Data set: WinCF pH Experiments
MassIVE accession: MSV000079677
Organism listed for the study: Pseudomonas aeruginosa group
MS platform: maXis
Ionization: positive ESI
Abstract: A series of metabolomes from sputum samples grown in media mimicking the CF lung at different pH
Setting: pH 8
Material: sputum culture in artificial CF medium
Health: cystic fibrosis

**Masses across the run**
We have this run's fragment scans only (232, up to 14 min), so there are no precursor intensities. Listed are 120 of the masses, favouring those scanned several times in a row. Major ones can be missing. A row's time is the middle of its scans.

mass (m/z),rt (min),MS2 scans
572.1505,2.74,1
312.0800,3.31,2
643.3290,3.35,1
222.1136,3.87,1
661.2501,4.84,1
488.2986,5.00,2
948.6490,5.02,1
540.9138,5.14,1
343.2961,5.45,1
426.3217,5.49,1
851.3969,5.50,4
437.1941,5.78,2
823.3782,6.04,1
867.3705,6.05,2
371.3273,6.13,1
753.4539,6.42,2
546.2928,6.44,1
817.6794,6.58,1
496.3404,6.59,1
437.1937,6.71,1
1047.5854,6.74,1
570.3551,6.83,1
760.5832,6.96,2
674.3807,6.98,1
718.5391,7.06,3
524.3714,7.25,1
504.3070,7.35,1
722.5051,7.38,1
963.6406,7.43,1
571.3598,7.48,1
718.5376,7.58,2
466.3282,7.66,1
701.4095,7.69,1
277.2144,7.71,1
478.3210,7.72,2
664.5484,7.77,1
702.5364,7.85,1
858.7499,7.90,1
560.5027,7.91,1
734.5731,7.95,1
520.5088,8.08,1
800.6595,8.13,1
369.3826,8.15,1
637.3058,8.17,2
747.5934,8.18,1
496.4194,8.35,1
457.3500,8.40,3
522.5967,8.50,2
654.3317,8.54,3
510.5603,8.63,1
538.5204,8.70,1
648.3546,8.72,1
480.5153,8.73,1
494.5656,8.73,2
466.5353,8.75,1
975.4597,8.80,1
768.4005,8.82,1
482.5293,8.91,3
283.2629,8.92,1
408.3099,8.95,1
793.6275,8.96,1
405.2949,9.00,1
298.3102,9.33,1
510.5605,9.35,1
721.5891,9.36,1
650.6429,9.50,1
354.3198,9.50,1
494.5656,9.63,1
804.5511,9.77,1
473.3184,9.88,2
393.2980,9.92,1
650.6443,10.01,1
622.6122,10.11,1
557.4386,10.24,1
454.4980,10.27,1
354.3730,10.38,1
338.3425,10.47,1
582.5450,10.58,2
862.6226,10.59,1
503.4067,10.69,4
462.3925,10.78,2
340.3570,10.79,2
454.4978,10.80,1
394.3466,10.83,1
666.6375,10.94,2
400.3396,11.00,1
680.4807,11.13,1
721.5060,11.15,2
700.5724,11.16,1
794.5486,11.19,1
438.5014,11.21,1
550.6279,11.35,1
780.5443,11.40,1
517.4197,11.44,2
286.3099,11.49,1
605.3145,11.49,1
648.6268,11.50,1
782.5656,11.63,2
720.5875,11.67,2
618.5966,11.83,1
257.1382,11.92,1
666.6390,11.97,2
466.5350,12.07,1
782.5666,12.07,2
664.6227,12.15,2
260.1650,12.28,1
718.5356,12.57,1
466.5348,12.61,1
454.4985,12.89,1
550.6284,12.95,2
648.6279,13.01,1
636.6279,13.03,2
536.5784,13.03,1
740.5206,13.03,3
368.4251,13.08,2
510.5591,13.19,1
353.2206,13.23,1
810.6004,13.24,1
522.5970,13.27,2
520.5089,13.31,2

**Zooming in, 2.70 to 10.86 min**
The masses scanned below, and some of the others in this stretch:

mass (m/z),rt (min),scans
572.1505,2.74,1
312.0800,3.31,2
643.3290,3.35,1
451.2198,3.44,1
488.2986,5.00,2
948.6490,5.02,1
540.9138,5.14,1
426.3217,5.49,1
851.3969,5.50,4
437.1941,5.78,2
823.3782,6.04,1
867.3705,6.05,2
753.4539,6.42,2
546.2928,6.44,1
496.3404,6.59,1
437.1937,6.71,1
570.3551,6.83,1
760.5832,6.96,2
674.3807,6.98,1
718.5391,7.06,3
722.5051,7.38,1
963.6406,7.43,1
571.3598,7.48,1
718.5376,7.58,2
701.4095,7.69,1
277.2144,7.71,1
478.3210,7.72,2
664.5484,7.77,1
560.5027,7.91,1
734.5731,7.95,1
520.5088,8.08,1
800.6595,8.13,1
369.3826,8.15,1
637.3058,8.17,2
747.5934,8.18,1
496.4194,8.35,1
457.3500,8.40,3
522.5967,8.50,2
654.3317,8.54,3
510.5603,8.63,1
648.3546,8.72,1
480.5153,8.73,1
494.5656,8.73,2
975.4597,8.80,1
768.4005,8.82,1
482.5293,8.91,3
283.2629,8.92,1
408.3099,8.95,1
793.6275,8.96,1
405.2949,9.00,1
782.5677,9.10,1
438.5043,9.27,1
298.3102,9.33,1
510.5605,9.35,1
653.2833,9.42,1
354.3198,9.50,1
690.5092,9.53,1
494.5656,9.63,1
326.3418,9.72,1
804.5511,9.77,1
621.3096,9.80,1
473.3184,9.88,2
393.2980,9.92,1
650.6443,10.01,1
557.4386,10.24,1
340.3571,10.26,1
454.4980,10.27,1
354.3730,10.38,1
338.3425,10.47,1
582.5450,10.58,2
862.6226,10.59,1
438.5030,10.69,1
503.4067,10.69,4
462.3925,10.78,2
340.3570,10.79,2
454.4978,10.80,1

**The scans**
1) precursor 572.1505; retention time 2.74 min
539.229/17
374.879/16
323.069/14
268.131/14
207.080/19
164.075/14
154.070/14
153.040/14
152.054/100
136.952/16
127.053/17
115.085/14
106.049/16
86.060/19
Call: Best ion formula, uncertain: C20H27N7O11P+. Confidence 0.78.
Ranked candidates for C20H26N7O11P [M+H]+: 0.19 Cc1cn(C2CC(OP(=O)(O)OCC3OC(n4cnc5c(=O)[nH]c(N)nc54)CC3O)C(CO)O2)c(=O)[nH]c1=O; 0.05 Cc1cn(C2CC(CO)C(OP(=O)(O)OCC3OC(n4cnc5c(=O)[nH]c(N)nc54)CC3O)O2)c(=O)[nH]c1=O; 0.05 Cc1cn(C2CC(O)C(COP(=O)(O)OC3CC(n4cnc5c(=O)[nH]c(N)nc54)OC3CO)O2)c(=O)[nH]c1=O; 0.04 Cc1c2n(c(=O)[nH]c1=O)COC(CO)(COP(=O)(O)OC1CC(n3cnc4c(=O)[nH]c(N)nc43)OC1CO)C2; 0.67 other
Annotated peaks: 86.060 C4H8NO+; 106.049 C3H8NO3+; 127.053 C10H7+; 152.054 C4H10NO5+; 153.040 C5H5N4O2+; 154.070 C4H12NO5+; 323.069 C15H16O6P+

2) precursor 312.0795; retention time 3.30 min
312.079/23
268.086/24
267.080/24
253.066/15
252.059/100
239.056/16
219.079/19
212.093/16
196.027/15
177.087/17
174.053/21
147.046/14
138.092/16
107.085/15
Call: Neutral losses: C2H4O2 to 252.059. By mass alone: 107.085 C8H11+.

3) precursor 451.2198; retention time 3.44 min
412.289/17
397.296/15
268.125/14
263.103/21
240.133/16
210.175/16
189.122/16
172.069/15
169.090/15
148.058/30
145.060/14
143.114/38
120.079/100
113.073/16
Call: Best ion formula, uncertain: C21H31N4O7+.

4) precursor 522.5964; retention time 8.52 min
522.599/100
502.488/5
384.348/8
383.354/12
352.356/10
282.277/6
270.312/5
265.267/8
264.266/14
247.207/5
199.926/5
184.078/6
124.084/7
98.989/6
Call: Best ion formula, uncertain: C36H76N+.

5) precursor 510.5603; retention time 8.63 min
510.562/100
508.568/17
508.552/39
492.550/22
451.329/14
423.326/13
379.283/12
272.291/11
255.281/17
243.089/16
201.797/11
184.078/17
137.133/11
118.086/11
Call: Best ion formula, uncertain: C34H72NO+.

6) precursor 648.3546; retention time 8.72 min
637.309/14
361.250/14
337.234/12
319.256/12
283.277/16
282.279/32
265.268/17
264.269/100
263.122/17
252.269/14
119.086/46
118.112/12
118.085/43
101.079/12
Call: By mass alone: 119.086 C9H11+, 118.085 C5H12NO2+.

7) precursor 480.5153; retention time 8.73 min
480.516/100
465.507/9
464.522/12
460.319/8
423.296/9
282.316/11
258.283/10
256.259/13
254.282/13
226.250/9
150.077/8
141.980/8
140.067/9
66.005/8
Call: Best ion formula, uncertain: C32H66NO+. This scan alone may not settle the call.

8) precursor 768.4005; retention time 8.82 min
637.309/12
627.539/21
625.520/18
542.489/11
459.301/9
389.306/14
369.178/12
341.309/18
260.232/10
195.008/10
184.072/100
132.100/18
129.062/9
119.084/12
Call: Not annotated.

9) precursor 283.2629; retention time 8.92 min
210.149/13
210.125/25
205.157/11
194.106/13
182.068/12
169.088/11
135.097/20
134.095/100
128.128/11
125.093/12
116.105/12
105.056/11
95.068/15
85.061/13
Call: Best ion formula, uncertain: C18H35O2+. Some main peaks are unassigned, so the spectrum may be mixed.

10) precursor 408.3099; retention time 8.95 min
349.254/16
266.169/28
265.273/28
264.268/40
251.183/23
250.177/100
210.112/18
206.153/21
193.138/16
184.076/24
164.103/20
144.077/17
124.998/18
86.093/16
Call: Best ion formula, uncertain: C24H42NO4+. This scan alone may not settle the call.

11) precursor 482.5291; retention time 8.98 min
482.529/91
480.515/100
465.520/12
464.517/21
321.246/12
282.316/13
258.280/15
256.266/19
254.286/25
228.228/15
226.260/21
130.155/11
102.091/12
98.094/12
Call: The ion is C32H68NO+. This scan alone may not settle the call.

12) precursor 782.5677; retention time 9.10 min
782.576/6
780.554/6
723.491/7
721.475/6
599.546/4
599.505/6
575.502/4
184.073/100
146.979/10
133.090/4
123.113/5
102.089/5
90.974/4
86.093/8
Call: Probably PC 36:4, C44H80NO8P, as [M+H]+. Confidence 0.90.
Annotated peaks: 575.502 C37H67O4+; 723.491 C41H72O8P+ (loss of C3H9N); 782.576 C44H81NO8P+ (precursor)

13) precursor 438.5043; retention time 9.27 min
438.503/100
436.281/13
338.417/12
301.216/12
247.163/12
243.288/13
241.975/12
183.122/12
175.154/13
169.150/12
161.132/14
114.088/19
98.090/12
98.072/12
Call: Best ion formula, uncertain: C30H64N+. This scan alone may not settle the call. Some main peaks are unassigned, so the spectrum may be mixed.

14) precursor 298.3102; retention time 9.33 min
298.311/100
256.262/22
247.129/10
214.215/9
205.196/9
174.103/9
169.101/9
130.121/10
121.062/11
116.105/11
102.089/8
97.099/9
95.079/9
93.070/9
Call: The ion is C19H40NO+.

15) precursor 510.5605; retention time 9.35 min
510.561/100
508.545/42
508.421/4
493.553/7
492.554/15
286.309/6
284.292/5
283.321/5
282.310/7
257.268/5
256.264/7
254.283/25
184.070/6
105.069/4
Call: The ion is C34H72NO+. This scan alone may not settle the call.

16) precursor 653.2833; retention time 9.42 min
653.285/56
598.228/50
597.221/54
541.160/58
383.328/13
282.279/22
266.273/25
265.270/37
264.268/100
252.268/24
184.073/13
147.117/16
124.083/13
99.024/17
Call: Neutral losses: C4H8 to 597.221. By mass alone: 147.117 C11H15+.

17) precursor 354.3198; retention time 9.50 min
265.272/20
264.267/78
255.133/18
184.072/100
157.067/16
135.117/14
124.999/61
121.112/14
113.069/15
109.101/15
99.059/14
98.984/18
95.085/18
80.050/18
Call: By mass alone: 135.117 C10H15+, 109.101 C8H13+, 95.085 C7H11+, 80.050 C5H6N+.

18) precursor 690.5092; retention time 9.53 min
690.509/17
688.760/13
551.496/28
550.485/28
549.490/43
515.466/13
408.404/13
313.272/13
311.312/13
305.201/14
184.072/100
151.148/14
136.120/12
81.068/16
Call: Best ion formula, uncertain: C37H73NO8P+. Confidence 0.74.
Annotated peaks: 151.148 C11H19+; 313.272 C19H37O3+; 515.466 C31H63O5+ (loss of C6H10NO3P); 549.490 C35H65O4+ (loss of C2H8NO4P); 690.509 C37H73NO8P+ (precursor)

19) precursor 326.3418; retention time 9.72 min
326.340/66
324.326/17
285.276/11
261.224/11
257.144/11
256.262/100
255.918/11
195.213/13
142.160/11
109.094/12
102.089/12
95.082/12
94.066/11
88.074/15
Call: Best ion formula, uncertain: C21H44NO+.

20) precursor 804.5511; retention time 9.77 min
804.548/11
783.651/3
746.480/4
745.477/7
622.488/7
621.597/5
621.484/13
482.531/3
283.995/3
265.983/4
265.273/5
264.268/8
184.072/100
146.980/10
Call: Probably PC 38:7, C46H78NO8P, as [M+H]+. Confidence 0.89.
Annotated peaks: 264.268 C18H34N+; 621.597 C44H77O+ (loss of C2H2NO7P); 745.477 C43H70O8P+ (loss of C3H9N); 804.548 C46H79NO8P+ (precursor)

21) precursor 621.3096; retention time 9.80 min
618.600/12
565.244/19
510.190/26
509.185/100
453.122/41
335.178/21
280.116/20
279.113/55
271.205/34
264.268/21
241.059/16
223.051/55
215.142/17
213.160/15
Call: Tentatively CC(C)(C)c1ccc(OP2OCC3(CO2)COP(=O)(Oc2ccc(C(C)(C)C)cc2C(C)(C)C)OC3)c(C(C)(C)C)c1 or a related isomer (C33H50O7P2, [M+H]+). Confidence 0.51.
Ranked candidates for C33H50O7P2 [M+H]+: 0.35 CC(C)(C)c1ccc(OP2OCC3(CO2)COP(=O)(Oc2ccc(C(C)(C)C)cc2C(C)(C)C)OC3)c(C(C)(C)C)c1; 0.65 other
Annotated peaks: 215.142 C15H19O+; 223.051 C11H12O3P+; 271.205 C19H27O+; 453.122 C21H27O7P2+ (loss of C12H24); 509.185 C25H35O7P2+ (loss of C8H16); 565.244 C29H43O7P2+ (loss of C4H8)

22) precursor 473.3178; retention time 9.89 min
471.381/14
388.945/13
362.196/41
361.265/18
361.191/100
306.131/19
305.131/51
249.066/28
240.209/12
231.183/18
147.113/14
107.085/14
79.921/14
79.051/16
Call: The ion is C29H46O3P+. This scan alone may not settle the call.

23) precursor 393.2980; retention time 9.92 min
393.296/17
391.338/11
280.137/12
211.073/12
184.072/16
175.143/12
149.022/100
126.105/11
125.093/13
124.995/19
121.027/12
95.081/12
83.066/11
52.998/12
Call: No confident match or formula.

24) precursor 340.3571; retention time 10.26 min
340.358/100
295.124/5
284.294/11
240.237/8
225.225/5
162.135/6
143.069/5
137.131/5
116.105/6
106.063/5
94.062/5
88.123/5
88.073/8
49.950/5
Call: Best ion formula, uncertain: C22H46NO+.

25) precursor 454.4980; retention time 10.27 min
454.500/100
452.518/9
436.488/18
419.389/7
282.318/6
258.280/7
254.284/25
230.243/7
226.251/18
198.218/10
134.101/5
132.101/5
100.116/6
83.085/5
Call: Best ion formula, uncertain: C30H64NO+.

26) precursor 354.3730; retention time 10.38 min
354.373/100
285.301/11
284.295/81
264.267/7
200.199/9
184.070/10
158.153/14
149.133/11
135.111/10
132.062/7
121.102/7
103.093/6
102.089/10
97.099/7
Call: Likely formula C23H47NO ([M+H]+, ion C23H48NO+). Confidence 0.82.
Annotated peaks: 158.153 C9H20NO+ (loss of C14H28); 200.199 C12H26NO+ (loss of C11H22); 284.295 C18H38NO+ (loss of C5H10); 354.373 C23H48NO+ (precursor)

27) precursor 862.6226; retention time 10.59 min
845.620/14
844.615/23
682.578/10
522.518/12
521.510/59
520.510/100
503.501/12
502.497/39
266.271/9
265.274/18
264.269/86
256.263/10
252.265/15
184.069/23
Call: Tentatively the lipid Hex2Cer 34:1;O2 (C46H87NO13, [M+H]+). Confidence 0.59.
Annotated peaks: 256.263 C16H34NO+; 264.269 C18H34N+; 502.497 C34H64NO+; 520.510 C34H66NO2+; 682.578 C44H76NO4+; 844.615 C46H86NO12+ (loss of H2O); 845.620 C46H87NO12+•

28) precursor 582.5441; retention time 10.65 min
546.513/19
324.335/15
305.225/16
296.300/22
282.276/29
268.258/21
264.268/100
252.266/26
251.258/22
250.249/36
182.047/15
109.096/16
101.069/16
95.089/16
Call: The ion is C36H72NO4+. Some main peaks are unassigned, so the spectrum may be mixed.

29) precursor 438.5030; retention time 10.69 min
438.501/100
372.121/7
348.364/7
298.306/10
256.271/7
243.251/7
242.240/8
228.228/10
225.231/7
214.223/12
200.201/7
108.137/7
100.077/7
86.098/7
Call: Best ion formula, uncertain: C30H64N+.

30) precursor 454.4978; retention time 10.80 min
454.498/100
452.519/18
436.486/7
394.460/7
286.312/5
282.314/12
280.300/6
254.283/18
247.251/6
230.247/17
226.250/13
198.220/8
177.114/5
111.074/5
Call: Best ion formula, uncertain: C30H64NO+.

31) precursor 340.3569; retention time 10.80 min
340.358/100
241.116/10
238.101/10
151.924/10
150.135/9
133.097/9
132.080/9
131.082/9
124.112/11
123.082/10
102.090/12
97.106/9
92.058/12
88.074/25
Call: Best ion formula, uncertain: C22H46NO+. This scan alone may not settle the call.

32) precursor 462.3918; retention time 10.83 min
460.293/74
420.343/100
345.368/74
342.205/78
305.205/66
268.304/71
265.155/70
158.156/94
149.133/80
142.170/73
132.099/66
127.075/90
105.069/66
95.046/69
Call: Best ion formula, uncertain: C27H53NNaO3+. This ion alone may not settle the call. Some main peaks are unassigned, so the spectrum may be mixed.

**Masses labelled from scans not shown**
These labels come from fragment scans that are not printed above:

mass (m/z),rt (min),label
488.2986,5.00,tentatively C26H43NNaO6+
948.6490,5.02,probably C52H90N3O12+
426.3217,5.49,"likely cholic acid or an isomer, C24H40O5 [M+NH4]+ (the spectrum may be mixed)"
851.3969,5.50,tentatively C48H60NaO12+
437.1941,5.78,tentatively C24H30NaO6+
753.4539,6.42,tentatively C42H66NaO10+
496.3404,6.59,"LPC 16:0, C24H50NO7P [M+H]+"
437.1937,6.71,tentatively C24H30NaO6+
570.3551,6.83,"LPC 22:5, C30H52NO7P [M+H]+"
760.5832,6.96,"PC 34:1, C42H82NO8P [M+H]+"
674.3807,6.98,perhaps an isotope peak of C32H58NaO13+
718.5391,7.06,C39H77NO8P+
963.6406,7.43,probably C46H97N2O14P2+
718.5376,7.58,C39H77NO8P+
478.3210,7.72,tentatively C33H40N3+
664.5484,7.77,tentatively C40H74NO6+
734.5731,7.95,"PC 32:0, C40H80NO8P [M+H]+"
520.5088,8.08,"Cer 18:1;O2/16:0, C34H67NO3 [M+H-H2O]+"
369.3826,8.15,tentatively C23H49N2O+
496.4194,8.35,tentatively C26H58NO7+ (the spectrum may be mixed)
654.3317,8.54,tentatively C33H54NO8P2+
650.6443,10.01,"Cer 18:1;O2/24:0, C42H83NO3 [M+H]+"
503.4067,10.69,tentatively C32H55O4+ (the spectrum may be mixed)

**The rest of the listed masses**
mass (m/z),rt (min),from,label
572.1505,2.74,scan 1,tentatively C20H27N7O11P+
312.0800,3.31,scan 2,unknown
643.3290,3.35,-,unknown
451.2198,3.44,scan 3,tentatively C21H31N4O7+
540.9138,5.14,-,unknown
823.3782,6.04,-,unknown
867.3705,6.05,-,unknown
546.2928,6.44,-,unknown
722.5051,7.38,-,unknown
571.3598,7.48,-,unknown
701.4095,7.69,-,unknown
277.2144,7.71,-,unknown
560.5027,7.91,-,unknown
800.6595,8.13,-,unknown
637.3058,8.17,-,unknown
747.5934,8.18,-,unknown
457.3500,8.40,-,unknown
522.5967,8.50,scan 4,tentatively C36H76N+
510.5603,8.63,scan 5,tentatively C34H72NO+
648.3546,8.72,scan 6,unknown
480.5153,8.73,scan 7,tentatively C32H66NO+
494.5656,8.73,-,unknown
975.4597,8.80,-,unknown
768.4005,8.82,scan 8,unknown
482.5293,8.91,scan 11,probably C32H68NO+
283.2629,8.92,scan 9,tentatively C18H35O2+ (the spectrum may be mixed)
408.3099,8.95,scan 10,tentatively C24H42NO4+
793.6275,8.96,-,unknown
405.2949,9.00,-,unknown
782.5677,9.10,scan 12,"likely PC 36:4, C44H80NO8P [M+H]+"
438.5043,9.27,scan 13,tentatively C30H64N+ (the spectrum may be mixed)
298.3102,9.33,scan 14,probably C19H40NO+
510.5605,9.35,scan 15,probably C34H72NO+
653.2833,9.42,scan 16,unknown
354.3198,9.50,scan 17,unknown
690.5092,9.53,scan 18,tentatively C37H73NO8P+
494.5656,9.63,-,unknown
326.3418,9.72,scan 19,tentatively C21H44NO+
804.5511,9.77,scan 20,"likely PC 38:7, C46H78NO8P [M+H]+"
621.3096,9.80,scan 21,"tentatively CC(C)(C)c1ccc(OP2OCC3(CO2)COP(=O)(Oc2ccc(C(C)(C)C)cc2C(C)(C)C)OC3)c(C(C)(C)C)c1 or an isomer, C33H50O7P2 [M+H]+, usually a lab contaminant"
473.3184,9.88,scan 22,probably C29H46O3P+
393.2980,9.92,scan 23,unknown
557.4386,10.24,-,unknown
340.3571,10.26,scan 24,tentatively C22H46NO+
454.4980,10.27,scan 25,tentatively C30H64NO+
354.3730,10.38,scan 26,probably C23H47NO [M+H]+
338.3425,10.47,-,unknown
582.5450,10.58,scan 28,probably C36H72NO4+ (the spectrum may be mixed)
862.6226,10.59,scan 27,"tentatively Hex2Cer 34:1;O2, C46H87NO13 [M+H]+"
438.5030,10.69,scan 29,tentatively C30H64N+
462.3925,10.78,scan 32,tentatively C27H53NNaO3+ (the spectrum may be mixed)
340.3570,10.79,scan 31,tentatively C22H46NO+
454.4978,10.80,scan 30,tentatively C30H64NO+